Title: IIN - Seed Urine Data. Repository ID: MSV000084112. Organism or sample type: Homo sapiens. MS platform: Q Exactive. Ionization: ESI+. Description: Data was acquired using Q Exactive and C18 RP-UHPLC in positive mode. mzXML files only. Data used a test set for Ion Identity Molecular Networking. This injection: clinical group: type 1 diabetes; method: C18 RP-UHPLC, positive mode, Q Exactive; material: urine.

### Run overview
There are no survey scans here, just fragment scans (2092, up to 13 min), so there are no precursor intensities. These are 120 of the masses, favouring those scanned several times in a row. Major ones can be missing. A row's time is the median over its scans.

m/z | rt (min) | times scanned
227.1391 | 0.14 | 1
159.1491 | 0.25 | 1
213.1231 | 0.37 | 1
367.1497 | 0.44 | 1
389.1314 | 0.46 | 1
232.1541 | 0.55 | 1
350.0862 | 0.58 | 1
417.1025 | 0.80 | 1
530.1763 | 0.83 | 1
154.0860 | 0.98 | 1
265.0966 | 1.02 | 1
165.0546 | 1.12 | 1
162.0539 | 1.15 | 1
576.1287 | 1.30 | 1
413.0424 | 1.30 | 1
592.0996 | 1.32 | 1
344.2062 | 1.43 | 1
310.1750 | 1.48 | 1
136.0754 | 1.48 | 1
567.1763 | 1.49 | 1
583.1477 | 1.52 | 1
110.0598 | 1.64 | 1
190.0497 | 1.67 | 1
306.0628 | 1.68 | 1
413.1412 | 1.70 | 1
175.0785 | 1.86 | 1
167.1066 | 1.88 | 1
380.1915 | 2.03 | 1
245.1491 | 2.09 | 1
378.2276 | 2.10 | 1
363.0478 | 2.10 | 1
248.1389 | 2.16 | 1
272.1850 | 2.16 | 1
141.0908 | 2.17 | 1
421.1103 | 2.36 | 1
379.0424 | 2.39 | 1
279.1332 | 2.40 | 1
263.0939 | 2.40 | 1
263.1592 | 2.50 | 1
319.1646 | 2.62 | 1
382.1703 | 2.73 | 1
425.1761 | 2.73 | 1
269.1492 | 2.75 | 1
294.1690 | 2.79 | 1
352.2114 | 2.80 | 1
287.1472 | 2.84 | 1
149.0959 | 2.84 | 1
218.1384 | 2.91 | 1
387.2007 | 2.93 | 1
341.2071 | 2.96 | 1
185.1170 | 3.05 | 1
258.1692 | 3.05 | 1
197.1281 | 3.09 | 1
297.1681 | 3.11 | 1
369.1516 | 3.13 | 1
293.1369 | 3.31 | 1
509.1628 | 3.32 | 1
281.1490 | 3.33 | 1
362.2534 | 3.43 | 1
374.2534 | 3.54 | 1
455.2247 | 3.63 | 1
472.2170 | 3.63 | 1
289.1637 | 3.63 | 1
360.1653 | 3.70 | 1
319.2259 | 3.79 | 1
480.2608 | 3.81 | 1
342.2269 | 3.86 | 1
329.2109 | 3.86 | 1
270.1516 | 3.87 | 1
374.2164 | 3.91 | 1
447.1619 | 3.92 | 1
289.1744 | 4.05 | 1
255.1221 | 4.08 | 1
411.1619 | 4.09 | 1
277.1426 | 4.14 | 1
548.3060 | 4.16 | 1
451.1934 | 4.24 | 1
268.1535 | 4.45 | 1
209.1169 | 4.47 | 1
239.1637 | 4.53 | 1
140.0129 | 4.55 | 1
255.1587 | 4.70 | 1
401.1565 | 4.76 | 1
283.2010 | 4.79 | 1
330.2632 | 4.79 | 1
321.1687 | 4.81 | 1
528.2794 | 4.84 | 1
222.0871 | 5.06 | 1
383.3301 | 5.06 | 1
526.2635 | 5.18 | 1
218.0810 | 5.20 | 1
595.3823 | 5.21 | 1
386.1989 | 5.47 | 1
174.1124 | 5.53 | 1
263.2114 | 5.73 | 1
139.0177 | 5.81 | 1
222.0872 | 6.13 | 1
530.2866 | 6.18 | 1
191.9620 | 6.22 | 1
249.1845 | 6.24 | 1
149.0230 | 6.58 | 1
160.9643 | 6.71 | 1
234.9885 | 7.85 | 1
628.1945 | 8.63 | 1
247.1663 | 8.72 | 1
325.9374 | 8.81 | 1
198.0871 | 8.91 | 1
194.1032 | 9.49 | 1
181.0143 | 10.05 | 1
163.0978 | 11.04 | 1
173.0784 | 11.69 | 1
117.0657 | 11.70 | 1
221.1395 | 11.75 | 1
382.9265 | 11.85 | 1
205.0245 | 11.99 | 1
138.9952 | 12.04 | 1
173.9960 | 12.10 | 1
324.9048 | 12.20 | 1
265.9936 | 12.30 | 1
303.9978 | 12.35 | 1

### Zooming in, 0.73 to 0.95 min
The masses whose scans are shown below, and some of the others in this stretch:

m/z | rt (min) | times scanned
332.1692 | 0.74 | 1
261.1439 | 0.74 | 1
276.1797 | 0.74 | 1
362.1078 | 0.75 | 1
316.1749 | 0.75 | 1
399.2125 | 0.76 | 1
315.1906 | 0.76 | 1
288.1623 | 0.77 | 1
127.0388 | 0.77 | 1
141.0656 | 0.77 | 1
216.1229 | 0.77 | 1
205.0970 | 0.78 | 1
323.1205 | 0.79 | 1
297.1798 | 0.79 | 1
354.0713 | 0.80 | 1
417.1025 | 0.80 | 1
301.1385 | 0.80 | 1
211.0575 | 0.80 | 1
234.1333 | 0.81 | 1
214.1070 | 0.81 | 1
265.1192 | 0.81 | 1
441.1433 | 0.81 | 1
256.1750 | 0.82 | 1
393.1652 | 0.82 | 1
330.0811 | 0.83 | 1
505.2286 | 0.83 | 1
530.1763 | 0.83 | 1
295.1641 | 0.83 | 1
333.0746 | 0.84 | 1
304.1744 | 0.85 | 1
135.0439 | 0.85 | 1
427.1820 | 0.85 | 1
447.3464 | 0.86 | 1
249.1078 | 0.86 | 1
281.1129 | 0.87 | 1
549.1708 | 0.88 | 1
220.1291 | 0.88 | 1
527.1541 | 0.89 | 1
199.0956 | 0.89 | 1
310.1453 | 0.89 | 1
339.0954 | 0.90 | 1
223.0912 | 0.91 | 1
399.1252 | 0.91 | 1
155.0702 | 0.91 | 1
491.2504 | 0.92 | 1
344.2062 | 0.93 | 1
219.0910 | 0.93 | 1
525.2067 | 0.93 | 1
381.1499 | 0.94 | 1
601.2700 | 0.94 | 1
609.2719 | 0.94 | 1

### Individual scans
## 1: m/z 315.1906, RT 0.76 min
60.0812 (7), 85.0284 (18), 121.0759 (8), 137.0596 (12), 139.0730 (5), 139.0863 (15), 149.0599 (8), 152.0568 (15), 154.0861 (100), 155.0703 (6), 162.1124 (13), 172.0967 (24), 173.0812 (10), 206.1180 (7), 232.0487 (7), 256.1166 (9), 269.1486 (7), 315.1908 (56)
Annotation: Ion formula probably C15H27N2O5+. This scan alone may not settle the call. Estimated probability 0.85.

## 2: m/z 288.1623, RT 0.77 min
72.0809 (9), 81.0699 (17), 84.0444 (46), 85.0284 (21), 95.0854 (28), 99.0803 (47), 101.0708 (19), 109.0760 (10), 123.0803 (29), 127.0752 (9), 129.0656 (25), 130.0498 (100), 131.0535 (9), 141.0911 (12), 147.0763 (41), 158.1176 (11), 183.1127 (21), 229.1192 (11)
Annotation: Ranked ion formulas (unconfirmed): C14H26NO3S+ 0.28. By mass alone: 147.0763 C5H11N2O3+, 130.0498 C5H8NO3+, 123.0803 C8H11O+, 99.0803 C6H11O+, 84.0444 C4H6NO+. Commonly read as 84.0444 (glutamate or glutamine fragment), though other structures fit.

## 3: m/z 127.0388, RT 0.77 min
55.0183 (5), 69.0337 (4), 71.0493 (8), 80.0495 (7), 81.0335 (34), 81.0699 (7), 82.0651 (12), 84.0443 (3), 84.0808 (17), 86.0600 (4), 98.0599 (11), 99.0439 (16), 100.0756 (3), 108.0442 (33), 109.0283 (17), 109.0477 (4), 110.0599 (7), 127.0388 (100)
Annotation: Mass differences fit H2O to 109.0283, CO to 99.0439, CH2O2 to 81.0335. By mass alone: 109.0283 C6H5O2+, 99.0439 C5H7O2+, 81.0335 C5H5O+, 71.0493 C4H7O+, 55.0183 C3H3O+.

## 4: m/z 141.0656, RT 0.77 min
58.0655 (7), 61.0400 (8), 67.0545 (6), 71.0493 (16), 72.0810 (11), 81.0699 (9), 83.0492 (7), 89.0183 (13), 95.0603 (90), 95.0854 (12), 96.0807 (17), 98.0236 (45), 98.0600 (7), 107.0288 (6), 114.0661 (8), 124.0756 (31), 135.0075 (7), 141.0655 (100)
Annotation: C6H9N2O2+; most likely C6H8N2O2 as [M+H]+. No structure assigned. Estimated probability 0.88.

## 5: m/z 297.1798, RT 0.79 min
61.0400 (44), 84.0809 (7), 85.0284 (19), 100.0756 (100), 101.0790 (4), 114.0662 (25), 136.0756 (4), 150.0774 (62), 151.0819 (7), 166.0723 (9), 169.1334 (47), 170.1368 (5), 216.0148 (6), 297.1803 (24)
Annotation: By mass alone: 169.1334 C9H17N2O+, 166.0723 C6H8N5O+, 150.0774 C6H8N5+, 100.0756 C5H10NO+, 85.0284 C4H5O2+.

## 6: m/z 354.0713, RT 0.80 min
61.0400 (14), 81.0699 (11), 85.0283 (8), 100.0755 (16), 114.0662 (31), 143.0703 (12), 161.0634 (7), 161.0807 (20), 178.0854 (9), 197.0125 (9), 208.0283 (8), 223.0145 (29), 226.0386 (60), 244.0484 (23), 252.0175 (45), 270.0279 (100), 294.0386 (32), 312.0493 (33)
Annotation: Likely metal adduct ion. Estimated probability 0.52.

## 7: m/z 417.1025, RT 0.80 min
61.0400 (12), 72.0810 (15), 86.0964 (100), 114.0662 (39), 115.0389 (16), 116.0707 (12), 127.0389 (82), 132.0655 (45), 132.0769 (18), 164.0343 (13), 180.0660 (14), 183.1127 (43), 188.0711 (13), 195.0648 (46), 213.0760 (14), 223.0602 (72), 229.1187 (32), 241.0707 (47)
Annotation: Mass differences fit C6H8O6 to 241.0707. By mass alone: 132.0655 C5H10NO3+, 127.0389 C6H7O3+, 115.0389 C5H7O3+, 114.0662 C4H8N3O+, 86.0964 C5H12N+. Commonly read as 86.0964 (leucine or isoleucine immonium), though other structures fit.

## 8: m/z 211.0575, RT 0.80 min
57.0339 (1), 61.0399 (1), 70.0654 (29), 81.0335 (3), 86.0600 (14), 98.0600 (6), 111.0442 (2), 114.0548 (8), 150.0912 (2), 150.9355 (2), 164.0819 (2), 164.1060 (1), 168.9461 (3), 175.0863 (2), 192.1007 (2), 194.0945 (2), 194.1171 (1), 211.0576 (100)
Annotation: By mass alone: 111.0442 C6H7O2+, 81.0335 C5H5O+.

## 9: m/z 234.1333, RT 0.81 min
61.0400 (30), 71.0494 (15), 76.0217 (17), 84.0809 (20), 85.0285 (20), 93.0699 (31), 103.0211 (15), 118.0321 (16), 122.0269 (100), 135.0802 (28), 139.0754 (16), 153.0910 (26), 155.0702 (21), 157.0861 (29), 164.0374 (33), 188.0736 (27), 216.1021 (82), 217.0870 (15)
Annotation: The ion is C10H20NO5+. This scan alone may not settle the call.

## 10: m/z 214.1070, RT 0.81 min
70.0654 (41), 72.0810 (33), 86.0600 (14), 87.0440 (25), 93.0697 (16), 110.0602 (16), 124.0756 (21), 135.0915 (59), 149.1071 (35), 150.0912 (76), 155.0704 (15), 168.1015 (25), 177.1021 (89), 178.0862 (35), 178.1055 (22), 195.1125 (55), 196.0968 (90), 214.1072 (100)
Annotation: C10H16NO4+; most likely C10H15NO4 as [M+H]+. No structure assigned. Estimated probability 0.73.

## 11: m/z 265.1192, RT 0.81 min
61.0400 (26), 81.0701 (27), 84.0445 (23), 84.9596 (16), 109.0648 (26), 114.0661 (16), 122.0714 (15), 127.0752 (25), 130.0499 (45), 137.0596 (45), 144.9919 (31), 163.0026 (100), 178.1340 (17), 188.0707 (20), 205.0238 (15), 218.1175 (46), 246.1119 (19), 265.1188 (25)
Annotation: By mass alone: 130.0499 C5H8NO3+, 127.0752 C7H11O2+, 109.0648 C7H9O+, 84.0445 C4H6NO+, 81.0701 C6H9+. Commonly read as 84.0445 (glutamate or glutamine fragment), though other structures fit.

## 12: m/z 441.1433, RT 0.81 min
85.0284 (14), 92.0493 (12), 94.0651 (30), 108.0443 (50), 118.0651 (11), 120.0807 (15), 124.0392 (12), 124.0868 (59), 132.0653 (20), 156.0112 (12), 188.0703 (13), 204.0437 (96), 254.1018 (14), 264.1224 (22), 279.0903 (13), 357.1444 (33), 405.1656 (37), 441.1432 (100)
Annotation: Likely Cc1cc(C)nc(NS(=O)(=O)c2ccc(NC3OC(CO)C(O)C(O)C3O)cc2)n1 (C18H24N4O7S, [M+H]+). Estimated probability 0.72.
Ranked candidates for C18H24N4O7S [M+H]+: 0.72 Cc1cc(C)nc(NS(=O)(=O)c2ccc(NC3OC(CO)C(O)C(O)C3O)cc2)n1; 0.28 none of these

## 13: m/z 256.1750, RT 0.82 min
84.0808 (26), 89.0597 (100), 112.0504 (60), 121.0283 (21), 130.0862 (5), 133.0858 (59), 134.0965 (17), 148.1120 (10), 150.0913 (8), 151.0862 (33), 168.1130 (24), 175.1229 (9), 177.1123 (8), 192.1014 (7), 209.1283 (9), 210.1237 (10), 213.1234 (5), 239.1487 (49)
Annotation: Ion formula probably C10H26NO6+. Estimated probability 0.81.

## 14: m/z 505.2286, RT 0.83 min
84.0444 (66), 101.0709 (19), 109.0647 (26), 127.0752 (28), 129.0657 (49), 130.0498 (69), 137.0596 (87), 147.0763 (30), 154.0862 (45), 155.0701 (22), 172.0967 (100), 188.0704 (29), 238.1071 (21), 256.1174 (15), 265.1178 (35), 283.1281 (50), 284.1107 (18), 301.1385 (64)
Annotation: C24H33N4O8+; most likely C24H32N4O8 as [M+H]+. No structure assigned. Estimated probability 0.79. Class: Carboxylic acids and derivatives.

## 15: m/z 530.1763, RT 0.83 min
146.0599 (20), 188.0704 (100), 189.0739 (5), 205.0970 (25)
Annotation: Ranked ion formulas (unconfirmed): C25H28N3O10+ 0.12.

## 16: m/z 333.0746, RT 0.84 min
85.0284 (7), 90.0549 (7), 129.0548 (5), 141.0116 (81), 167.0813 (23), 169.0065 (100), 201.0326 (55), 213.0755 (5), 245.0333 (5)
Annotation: Peaks explained: 201.0326 C7H9N2O3S+, 169.0065 C6H5N2O2S+, 167.0813 C8H11N2O2+, 141.0116 C5H5N2OS+, 90.0549 C3H8NO2+, 85.0284 C4H5O2+. Likely COC(=O)Cc1cn(C2OC(CO)C(O)C2O)c(=S)[nH]c1=O (C12H16N2O7S, [M+H]+). Estimated probability 0.73.
Ranked candidates: 0.73 COC(=O)Cc1cn(C2OC(CO)C(O)C2O)c(=S)[nH]c1=O as [M+H]+; 0.04 COC(=O)CSc1[nH]c(=O)cc[n+]1C1OC(CO)C(O)C1O as [M+H]+; 0.23 none of these

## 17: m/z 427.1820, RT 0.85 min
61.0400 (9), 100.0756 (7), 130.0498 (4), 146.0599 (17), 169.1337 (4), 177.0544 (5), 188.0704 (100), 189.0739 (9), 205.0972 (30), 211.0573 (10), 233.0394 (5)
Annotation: Ranked ion formulas (unconfirmed): C18H27N4O8+ 0.18. By mass alone: 100.0756 C5H10NO+.

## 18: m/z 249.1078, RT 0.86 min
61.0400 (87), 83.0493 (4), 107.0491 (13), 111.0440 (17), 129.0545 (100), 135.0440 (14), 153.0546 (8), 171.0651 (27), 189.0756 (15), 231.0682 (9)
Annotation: Peaks explained: 189.0756 C8H13O5+, 171.0651 C8H11O4+, 135.0440 C8H7O2+, 129.0545 C6H9O3+, 111.0440 C6H7O2+, 107.0491 C7H7O+. C9H17N2O6+; most likely C9H16N2O6 as [M+H]+. No structure assigned. Estimated probability 0.76.

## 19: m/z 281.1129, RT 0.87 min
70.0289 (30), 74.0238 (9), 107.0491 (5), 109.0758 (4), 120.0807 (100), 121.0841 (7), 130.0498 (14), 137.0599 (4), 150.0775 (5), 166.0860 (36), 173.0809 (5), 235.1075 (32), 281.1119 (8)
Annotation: Assigned product ions: 235.1075 C12H15N2O3+, 166.0860 C9H12NO2+, 130.0498 C5H8NO3+, 120.0807 C8H10N+, 74.0238 C2H4NO2+, 70.0289 C3H4NO+. Tentatively beta-aspartyl-phenylalanine, NC(CC(=O)NC(Cc1ccccc1)C(=O)O)C(=O)O (C13H16N2O5, [M+H]+). Estimated probability 0.60.
Ranked candidates for C13H16N2O5 [M+H]+: 0.60 beta-aspartyl-phenylalanine, NC(CC(=O)NC(Cc1ccccc1)C(=O)O)C(=O)O; 0.05 Asp-Phe, NC(CC(=O)O)C(=O)NC(Cc1ccccc1)C(=O)O; 0.35 none of these

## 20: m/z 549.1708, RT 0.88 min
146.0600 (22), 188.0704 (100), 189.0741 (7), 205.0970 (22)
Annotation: Ranked ion formulas (unconfirmed): C25H29N2O12+ 0.50.

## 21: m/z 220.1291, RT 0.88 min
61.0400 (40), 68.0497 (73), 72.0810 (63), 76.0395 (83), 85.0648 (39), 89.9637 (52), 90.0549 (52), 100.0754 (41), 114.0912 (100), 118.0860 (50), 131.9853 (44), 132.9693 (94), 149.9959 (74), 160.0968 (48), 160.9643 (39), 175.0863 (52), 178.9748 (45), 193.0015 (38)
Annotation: By mass alone: 114.0912 C6H12NO+, 90.0549 C3H8NO2+, 76.0395 C2H6NO2+, 72.0810 C4H10N+, 68.0497 C4H6N+.

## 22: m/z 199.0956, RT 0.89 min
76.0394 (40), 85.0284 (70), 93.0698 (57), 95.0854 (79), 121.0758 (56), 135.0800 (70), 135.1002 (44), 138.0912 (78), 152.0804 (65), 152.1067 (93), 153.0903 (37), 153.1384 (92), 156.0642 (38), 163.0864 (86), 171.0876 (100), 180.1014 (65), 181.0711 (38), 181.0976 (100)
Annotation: Mass differences fit CH2O2 to 153.0903, CH2O2 + H2O to 135.0800. By mass alone: 171.0876 C6H11N4O2+, 138.0912 C8H12NO+, 95.0854 C7H11+, 93.0698 C7H9+, 85.0284 C4H5O2+.

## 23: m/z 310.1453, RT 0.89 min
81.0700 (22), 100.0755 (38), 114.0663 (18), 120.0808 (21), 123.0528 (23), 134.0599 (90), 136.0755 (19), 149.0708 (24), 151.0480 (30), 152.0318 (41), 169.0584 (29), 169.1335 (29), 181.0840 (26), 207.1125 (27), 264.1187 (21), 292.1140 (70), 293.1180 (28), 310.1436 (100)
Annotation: By mass alone: 136.0755 C8H10NO+, 120.0808 C8H10N+, 100.0755 C5H10NO+, 81.0700 C6H9+. Commonly read as 136.0755 (tyrosine immonium), 120.0808 (phenylalanine immonium), though other structures fit.

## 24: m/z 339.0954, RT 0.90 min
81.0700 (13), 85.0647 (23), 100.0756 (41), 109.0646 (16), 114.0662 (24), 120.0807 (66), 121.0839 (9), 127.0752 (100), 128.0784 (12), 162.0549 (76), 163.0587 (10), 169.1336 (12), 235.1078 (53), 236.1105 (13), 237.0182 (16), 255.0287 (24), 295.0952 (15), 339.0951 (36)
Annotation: By mass alone: 127.0752 C7H11O2+, 120.0807 C8H10N+, 114.0662 C4H8N3O+, 100.0756 C5H10NO+, 85.0647 C5H9O+. Commonly read as 120.0807 (phenylalanine immonium), though other structures fit.

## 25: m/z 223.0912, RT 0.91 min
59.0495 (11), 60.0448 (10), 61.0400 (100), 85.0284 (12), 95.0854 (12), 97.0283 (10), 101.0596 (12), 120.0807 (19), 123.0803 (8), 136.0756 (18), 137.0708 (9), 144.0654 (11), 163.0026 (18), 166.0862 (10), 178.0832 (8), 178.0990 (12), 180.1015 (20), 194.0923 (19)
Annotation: C7H15N2O6+; most likely C7H14N2O6 as [M+H]+. No structure assigned. This scan alone may not settle the call. Estimated probability 0.88.
Ranked candidates for C7H14N2O6 [M+H]+: 0.33 NC(=O)NC1OC(CO)C(O)C(O)C1O; 0.67 none of these

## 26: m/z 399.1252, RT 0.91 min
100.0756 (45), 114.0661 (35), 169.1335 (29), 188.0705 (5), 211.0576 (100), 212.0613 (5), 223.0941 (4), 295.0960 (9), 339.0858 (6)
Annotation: By mass alone: 169.1335 C9H17N2O+, 114.0661 C4H8N3O+, 100.0756 C5H10NO+.

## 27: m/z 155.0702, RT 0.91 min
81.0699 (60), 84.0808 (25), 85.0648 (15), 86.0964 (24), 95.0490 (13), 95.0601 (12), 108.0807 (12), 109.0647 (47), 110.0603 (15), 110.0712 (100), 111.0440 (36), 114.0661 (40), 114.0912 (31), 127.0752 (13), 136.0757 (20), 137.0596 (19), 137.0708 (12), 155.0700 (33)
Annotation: Mass differences fit H2O to 137.0596, CO to 127.0752, CH2O2 to 109.0647, C2H2O3 to 81.0699. By mass alone: 114.0661 C4H8N3O+, 111.0440 C6H7O2+, 110.0712 C5H8N3+, 109.0647 C7H9O+, 81.0699 C6H9+. Commonly read as 110.0712 (histidine immonium), though other structures fit.

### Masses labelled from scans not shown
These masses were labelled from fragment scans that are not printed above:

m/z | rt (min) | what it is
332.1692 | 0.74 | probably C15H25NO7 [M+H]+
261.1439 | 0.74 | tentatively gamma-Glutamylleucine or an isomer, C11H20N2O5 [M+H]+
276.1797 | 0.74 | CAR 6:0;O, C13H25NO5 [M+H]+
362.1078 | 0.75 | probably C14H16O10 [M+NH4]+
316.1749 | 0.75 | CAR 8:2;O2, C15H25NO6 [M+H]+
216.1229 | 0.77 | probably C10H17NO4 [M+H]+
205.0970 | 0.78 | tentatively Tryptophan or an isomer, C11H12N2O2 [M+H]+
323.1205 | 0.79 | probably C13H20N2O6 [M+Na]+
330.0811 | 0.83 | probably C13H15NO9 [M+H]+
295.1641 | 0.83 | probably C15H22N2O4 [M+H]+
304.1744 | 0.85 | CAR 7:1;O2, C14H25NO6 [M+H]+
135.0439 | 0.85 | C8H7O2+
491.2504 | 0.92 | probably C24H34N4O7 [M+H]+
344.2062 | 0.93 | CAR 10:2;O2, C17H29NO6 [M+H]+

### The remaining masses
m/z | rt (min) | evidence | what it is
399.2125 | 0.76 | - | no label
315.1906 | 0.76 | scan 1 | tentatively C15H27N2O5+
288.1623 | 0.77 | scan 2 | no label
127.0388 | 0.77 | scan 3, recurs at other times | no label (perhaps background, or a peak's tail)
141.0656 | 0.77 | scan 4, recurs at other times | probably C6H8N2O2 [M+H]+ (perhaps background, or a peak's tail)
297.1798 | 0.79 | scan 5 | no label
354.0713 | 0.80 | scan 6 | probably a metal adduct ion
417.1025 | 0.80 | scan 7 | no label
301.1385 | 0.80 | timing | probably [M+H]+ of the molecule that gives 323.1205 (C13H20N2O6)
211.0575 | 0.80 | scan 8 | no label
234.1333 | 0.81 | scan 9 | probably C10H20NO5+
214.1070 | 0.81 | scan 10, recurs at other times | probably C10H15NO4 [M+H]+ (perhaps background, or a peak's tail)
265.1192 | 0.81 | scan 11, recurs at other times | no label (perhaps background, or a peak's tail)
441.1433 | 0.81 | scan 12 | likely Cc1cc(C)nc(NS(=O)(=O)c2ccc(NC3OC(CO)C(O)C(O)C3O)cc2)n1, C18H24N4O7S [M+H]+
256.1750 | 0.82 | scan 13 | tentatively C10H26NO6+
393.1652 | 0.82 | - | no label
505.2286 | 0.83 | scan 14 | probably C24H32N4O8 [M+H]+
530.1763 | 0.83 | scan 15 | no label
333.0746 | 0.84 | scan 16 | likely COC(=O)Cc1cn(C2OC(CO)C(O)C2O)c(=S)[nH]c1=O, C12H16N2O7S [M+H]+
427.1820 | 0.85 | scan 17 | no label
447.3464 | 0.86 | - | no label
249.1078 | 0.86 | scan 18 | probably C9H16N2O6 [M+H]+
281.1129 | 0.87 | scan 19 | tentatively beta-aspartyl-phenylalanine, C13H16N2O5 [M+H]+
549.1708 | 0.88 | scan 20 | no label
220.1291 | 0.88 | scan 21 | no label
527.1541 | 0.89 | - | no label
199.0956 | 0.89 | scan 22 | no label
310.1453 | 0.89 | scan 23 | no label
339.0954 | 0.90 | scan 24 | no label
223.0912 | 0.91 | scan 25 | probably C7H14N2O6 [M+H]+
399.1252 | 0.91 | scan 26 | no label
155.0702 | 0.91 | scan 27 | no label
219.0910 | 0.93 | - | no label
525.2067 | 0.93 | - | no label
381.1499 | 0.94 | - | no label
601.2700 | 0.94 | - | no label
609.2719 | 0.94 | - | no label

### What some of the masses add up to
- At 0.79 min, 2 masses probably come from one molecule, C13H20N2O6: 323.1205 [M+Na]+ and 301.1385 [M+H]+.